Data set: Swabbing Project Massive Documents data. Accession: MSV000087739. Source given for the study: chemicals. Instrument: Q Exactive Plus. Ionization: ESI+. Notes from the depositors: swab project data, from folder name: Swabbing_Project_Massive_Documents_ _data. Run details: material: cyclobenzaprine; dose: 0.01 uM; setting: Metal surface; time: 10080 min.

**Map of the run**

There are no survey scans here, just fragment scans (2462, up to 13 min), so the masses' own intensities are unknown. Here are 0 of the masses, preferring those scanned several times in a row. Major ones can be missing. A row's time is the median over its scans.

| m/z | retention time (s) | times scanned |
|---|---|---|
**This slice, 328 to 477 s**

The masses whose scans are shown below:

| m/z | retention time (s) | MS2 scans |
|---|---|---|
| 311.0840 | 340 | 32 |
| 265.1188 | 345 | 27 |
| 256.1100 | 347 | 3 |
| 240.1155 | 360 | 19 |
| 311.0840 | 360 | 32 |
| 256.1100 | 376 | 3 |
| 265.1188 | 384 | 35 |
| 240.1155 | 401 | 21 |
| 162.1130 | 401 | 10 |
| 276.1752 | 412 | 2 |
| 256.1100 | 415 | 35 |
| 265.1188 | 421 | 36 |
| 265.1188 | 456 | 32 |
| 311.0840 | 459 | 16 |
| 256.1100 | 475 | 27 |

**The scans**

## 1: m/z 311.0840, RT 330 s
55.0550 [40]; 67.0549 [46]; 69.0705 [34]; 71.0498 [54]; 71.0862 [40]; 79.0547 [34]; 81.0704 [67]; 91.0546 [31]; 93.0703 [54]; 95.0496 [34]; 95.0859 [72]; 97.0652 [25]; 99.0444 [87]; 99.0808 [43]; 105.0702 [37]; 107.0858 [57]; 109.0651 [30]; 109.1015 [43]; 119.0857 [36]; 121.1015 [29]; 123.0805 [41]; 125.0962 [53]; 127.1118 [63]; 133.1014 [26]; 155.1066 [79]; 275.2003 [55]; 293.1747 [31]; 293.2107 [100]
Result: Small ions: 119.0857 C9H11+, 109.1015 C8H13+, 107.0858 C8H11+, 105.0702 C8H9+, 95.0859 C7H11+, 93.0703 C7H9+, 91.0546 C7H7+, 81.0704 C6H9+, 79.0547 C6H7+, 71.0862 C5H11+, 71.0498 C4H7O+, 69.0705 C5H9+, 67.0549 C5H7+, 55.0550 C4H7+. Commonly read as 91.0546 (benzyl or tropylium), though other structures fit.

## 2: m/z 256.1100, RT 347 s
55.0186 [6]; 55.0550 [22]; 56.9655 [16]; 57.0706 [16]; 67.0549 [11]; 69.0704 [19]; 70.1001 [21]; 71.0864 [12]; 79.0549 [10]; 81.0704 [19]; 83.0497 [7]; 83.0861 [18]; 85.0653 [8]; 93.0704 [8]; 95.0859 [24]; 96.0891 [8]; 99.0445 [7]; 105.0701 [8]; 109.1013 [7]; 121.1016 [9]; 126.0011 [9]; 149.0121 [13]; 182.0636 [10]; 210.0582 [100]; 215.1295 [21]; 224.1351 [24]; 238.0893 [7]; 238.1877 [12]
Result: Best ion formula, uncertain: C13H19ClNO2+. A better scan would help confirm this. Some main peaks are unassigned, so the spectrum may be mixed.

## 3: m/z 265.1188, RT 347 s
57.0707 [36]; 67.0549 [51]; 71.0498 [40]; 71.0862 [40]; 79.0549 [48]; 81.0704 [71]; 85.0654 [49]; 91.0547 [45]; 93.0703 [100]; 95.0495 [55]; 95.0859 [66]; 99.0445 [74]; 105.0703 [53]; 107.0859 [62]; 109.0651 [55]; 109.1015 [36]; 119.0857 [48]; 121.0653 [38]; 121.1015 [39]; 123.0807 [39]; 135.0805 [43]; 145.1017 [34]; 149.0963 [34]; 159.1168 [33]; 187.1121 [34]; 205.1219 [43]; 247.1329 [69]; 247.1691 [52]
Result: Best ion formula, uncertain: C13H17N2O4+. A better scan would help confirm this.
Annotated peaks:
- 57.0707 C4H9+
- 67.0549 C5H7+
- 71.0498 C4H7O+
- 71.0862 C5H11+
- 79.0549 C6H7+
- 81.0704 C6H9+
- 85.0654 C5H9O+
- 91.0547 C7H7+
- 93.0703 C7H9+
- 95.0495 C6H7O+
- 95.0859 C7H11+
- 99.0445 C5H7O2+
- 105.0703 C8H9+
- 107.0859 C8H11+
- 109.0651 C7H9O+
- 109.1015 C8H13+
- 119.0857 C9H11+
- 121.0653 C8H9O+
- 135.0805 C9H11O+
- 145.1017 C11H13+
- 149.0963 C10H13O+
- 159.1168 C12H15+
Candidates for C13H16N2O4 [M+H]+, with the chance of each:
- 0.18 Phenylacetylglutamine, NC(=O)CCC(NC(=O)Cc1ccccc1)C(=O)O
- 0.82 something else

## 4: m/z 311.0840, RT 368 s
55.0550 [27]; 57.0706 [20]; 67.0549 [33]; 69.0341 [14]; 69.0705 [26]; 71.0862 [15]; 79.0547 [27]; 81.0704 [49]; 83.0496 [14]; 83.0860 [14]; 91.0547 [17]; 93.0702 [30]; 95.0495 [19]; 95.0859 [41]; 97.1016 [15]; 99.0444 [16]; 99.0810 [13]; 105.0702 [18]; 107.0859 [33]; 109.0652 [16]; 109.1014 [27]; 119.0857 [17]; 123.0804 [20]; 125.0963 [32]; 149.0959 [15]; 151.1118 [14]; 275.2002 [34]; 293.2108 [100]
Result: Small ions: 119.0857 C9H11+, 109.1014 C8H13+, 107.0859 C8H11+, 105.0702 C8H9+, 97.1016 C7H13+, 95.0859 C7H11+, 93.0702 C7H9+, 91.0547 C7H7+, 83.0860 C6H11+, 81.0704 C6H9+, 79.0547 C6H7+, 71.0862 C5H11+, 69.0705 C5H9+, 69.0341 C4H5O+, 67.0549 C5H7+, 57.0706 C4H9+, 55.0550 C4H7+. Commonly read as 91.0547 (benzyl or tropylium), though other structures fit.

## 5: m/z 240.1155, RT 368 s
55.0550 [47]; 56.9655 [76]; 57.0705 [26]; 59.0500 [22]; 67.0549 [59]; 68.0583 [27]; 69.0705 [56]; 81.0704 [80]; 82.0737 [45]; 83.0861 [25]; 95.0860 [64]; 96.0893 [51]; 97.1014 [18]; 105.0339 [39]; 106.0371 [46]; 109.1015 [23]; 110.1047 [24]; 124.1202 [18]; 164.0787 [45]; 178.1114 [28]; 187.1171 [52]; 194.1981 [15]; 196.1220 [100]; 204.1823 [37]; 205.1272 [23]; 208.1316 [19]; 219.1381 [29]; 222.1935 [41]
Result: Small ions: 109.1015 C8H13+, 97.1014 C7H13+, 95.0860 C7H11+, 83.0861 C6H11+, 81.0704 C6H9+, 69.0705 C5H9+, 67.0549 C5H7+, 59.0500 C3H7O+, 57.0705 C4H9+, 55.0550 C4H7+.

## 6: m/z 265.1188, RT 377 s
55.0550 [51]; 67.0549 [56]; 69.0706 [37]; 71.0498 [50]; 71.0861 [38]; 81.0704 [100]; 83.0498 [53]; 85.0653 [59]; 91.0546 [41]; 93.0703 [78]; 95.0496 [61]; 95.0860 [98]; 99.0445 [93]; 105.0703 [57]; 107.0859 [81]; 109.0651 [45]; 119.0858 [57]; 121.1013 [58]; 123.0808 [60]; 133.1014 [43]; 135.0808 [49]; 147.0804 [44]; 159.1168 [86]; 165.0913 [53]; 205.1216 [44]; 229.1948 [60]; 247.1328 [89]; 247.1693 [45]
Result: Composition C13H17N2O4+; not identified further. A better scan would help confirm this.
Annotated peaks:
- 55.0550 C4H7+
- 67.0549 C5H7+
- 69.0706 C5H9+
- 71.0498 C4H7O+
- 71.0861 C5H11+
- 81.0704 C6H9+
- 83.0498 C5H7O+
- 85.0653 C5H9O+
- 91.0546 C7H7+
- 93.0703 C7H9+
- 95.0496 C6H7O+
- 95.0860 C7H11+
- 99.0445 C5H7O2+
- 105.0703 C8H9+
- 107.0859 C8H11+
- 109.0651 C7H9O+
- 119.0858 C9H11+
- 135.0808 C9H11O+
- 147.0804 C10H11O+
- 159.1168 C12H15+
- 165.0913 C10H13O2+

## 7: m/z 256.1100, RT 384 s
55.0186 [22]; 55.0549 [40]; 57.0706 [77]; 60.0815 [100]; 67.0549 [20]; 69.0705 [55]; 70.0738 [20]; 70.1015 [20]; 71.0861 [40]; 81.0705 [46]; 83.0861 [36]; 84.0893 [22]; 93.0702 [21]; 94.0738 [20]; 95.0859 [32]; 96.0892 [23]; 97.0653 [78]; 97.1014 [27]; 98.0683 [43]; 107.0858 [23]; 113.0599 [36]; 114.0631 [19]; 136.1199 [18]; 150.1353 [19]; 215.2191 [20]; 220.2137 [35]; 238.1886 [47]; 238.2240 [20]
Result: Best ion formula, uncertain: C13H19ClNO2+. A better scan would help confirm this.
Annotated peaks:
- 55.0186 C3H3O+
- 55.0549 C4H7+
- 57.0706 C4H9+
- 60.0815 C3H10N+
- 67.0549 C5H7+
- 69.0705 C5H9+
- 71.0861 C5H11+
- 81.0705 C6H9+
- 83.0861 C6H11+
- 93.0702 C7H9+
- 95.0859 C7H11+
- 97.0653 C6H9O+
- 97.1014 C7H13+
- 107.0858 C8H11+
- 113.0599 C6H9O2+

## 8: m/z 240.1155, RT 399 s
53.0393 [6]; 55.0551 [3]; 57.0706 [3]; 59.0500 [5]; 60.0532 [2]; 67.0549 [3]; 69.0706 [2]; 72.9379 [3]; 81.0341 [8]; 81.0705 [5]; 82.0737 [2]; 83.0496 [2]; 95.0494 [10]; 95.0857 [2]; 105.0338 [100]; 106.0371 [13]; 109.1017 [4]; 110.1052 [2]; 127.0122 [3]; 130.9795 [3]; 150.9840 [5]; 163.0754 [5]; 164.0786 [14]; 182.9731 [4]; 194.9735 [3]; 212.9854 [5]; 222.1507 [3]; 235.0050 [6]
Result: Best ion formula, uncertain: C13H19ClNO+.
Annotated peaks:
- 53.0393 C4H5+
- 59.0500 C3H7O+
- 81.0341 C5H5O+
- 81.0705 C6H9+
- 95.0494 C6H7O+
- 105.0338 C7H5O+

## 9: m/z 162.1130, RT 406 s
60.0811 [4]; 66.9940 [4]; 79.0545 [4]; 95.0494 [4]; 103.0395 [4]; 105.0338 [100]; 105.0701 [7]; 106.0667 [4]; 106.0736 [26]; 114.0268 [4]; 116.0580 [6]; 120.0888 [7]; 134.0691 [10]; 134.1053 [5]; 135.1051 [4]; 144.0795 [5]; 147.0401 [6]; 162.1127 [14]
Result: Composition C7H16NO3+; not identified further. A better scan would help confirm this. Some main peaks are unassigned, so the spectrum may be mixed.

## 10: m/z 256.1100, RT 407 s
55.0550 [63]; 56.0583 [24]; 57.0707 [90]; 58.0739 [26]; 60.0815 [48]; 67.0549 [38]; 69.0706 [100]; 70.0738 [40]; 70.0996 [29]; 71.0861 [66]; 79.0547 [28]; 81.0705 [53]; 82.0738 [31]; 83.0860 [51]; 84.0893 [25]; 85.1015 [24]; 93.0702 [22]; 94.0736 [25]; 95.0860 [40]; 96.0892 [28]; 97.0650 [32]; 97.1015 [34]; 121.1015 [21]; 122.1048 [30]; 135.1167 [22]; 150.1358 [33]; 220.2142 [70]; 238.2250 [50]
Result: Best ion formula, uncertain: C13H19ClNO2+. A better scan would help confirm this.
Annotated peaks:
- 55.0550 C4H7+
- 57.0707 C4H9+
- 60.0815 C3H10N+
- 67.0549 C5H7+
- 69.0706 C5H9+
- 71.0861 C5H11+
- 79.0547 C6H7+
- 81.0705 C6H9+
- 83.0860 C6H11+
- 85.1015 C6H13+
- 93.0702 C7H9+
- 95.0860 C7H11+
- 97.0650 C6H9O+
- 97.1015 C7H13+
- 135.1167 C10H15+

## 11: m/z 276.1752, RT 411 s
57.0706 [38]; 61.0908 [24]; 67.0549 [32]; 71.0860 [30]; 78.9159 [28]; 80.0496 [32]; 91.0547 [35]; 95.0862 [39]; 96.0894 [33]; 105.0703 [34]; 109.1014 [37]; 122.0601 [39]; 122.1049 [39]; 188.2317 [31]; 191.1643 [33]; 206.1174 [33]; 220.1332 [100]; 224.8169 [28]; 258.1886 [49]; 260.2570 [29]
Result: Composition C20H22N+; not identified further. A better scan would help confirm this.

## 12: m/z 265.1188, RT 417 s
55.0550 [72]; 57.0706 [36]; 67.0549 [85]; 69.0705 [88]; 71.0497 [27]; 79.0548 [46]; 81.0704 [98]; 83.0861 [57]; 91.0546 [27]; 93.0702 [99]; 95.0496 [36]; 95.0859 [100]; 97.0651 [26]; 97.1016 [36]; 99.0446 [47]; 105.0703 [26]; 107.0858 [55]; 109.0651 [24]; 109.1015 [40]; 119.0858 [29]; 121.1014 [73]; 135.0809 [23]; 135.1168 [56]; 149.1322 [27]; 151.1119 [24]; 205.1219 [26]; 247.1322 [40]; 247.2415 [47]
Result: Composition C13H17N2O4+; not identified further. A better scan would help confirm this.
Annotated peaks:
- 55.0550 C4H7+
- 57.0706 C4H9+
- 67.0549 C5H7+
- 69.0705 C5H9+
- 71.0497 C4H7O+
- 79.0548 C6H7+
- 81.0704 C6H9+
- 83.0861 C6H11+
- 91.0546 C7H7+
- 93.0702 C7H9+
- 95.0496 C6H7O+
- 95.0859 C7H11+
- 97.0651 C6H9O+
- 97.1016 C7H13+
- 99.0446 C5H7O2+
- 105.0703 C8H9+
- 107.0858 C8H11+
- 109.0651 C7H9O+
- 109.1015 C8H13+
- 119.0858 C9H11+
- 135.0809 C9H11O+
- 135.1168 C10H15+
- 149.1322 C11H17+
- 151.1119 C10H15O+

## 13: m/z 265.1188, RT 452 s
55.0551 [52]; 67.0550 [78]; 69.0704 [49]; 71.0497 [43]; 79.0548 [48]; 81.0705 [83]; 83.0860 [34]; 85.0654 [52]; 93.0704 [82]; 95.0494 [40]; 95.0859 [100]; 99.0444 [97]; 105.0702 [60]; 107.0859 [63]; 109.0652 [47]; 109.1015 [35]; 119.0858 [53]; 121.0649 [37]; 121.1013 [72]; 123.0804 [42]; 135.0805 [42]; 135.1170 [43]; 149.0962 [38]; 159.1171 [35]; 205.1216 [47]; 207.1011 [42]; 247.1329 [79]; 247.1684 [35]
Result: Likely Phenylacetylglutamine, NC(=O)CCC(NC(=O)Cc1ccccc1)C(=O)O (C13H16N2O4, [M+H]+). A better scan would help confirm this.
Annotated peaks:
- 55.0551 C4H7+
- 67.0550 C5H7+
- 69.0704 C5H9+
- 71.0497 C4H7O+
- 79.0548 C6H7+
- 81.0705 C6H9+
- 83.0860 C6H11+
- 85.0654 C5H9O+
- 93.0704 C7H9+
- 95.0494 C6H7O+
- 95.0859 C7H11+
- 99.0444 C5H7O2+
- 105.0702 C8H9+
- 107.0859 C8H11+
- 109.0652 C7H9O+
- 109.1015 C8H13+
- 119.0858 C9H11+
- 121.0649 C8H9O+
- 135.0805 C9H11O+
- 135.1170 C10H15+
- 149.0962 C10H13O+
- 159.1171 C12H15+
- 207.1011 C12H15O3+ (loss of CH2N2O)
Candidates for C13H16N2O4 [M+H]+, with the chance of each:
- 0.75 Phenylacetylglutamine, NC(=O)CCC(NC(=O)Cc1ccccc1)C(=O)O
- 0.25 something else

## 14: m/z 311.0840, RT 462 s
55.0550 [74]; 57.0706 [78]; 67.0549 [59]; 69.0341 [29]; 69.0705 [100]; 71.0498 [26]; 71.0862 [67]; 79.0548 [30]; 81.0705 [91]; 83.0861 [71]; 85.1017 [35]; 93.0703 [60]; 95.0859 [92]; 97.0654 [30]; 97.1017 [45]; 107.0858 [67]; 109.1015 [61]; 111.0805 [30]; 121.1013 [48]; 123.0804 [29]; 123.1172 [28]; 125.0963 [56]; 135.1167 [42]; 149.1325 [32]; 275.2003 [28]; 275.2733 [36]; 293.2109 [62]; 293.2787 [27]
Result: Ranked ion formulas (unconfirmed): C18H16O3P+, score 0.45; C19H16ClO2+, score 0.45. Small ions: 109.1015 C8H13+, 107.0858 C8H11+, 97.1017 C7H13+, 97.0654 C6H9O+, 95.0859 C7H11+, 93.0703 C7H9+, 85.1017 C6H13+, 83.0861 C6H11+, 81.0705 C6H9+, 79.0548 C6H7+, 71.0862 C5H11+, 71.0498 C4H7O+, 69.0705 C5H9+, 69.0341 C4H5O+, 67.0549 C5H7+, 57.0706 C4H9+, 55.0550 C4H7+.

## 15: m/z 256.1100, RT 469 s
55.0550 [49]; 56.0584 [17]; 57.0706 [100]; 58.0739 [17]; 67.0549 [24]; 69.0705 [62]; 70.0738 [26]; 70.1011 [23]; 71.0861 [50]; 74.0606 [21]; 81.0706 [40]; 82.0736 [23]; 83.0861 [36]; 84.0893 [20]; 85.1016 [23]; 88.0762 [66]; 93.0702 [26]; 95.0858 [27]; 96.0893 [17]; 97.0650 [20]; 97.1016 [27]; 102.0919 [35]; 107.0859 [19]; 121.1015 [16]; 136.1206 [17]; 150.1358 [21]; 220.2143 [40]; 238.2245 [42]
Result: C13H19ClNO2+; most likely C13H18ClNO2 as [M+H]+. No structure assigned. A better scan would help confirm this.
Annotated peaks:
- 55.0550 C4H7+
- 57.0706 C4H9+
- 67.0549 C5H7+
- 69.0705 C5H9+
- 71.0861 C5H11+
- 74.0606 C3H8NO+
- 81.0706 C6H9+
- 83.0861 C6H11+
- 85.1016 C6H13+
- 88.0762 C4H10NO+
- 93.0702 C7H9+
- 95.0858 C7H11+
- 97.0650 C6H9O+
- 97.1016 C7H13+
- 102.0919 C5H12NO+
- 107.0859 C8H11+

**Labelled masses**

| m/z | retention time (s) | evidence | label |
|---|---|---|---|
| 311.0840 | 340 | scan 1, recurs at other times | not assigned (perhaps background, or a peak's tail) |
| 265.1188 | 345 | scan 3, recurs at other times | tentatively C13H17N2O4+ (perhaps background, or a peak's tail) |
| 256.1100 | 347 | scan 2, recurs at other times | tentatively C13H19ClNO2+ (the spectrum may be mixed) (perhaps background, or a peak's tail) |
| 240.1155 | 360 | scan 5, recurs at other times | not assigned (perhaps background, or a peak's tail) |
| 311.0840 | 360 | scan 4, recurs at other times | not assigned (perhaps background, or a peak's tail) |
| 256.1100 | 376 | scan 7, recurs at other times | tentatively C13H19ClNO2+ (perhaps background, or a peak's tail) |
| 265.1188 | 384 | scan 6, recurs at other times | probably C13H17N2O4+ (perhaps background, or a peak's tail) |
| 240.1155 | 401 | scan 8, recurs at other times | tentatively C13H19ClNO+ (perhaps background, or a peak's tail) |
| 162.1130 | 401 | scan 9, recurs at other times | probably C7H16NO3+ (the spectrum may be mixed) (perhaps background, or a peak's tail) |
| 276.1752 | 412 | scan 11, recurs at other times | probably C20H22N+ (perhaps background, or a peak's tail) |
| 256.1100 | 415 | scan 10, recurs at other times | tentatively C13H19ClNO2+ (perhaps background, or a peak's tail) |
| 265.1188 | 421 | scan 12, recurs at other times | probably C13H17N2O4+ (perhaps background, or a peak's tail) |
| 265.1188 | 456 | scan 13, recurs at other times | likely Phenylacetylglutamine, C13H16N2O4 [M+H]+ (perhaps background, or a peak's tail) |
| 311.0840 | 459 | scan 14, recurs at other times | not assigned (perhaps background, or a peak's tail) |
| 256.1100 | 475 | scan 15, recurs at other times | probably C13H18ClNO2 [M+H]+ (perhaps background, or a peak's tail) |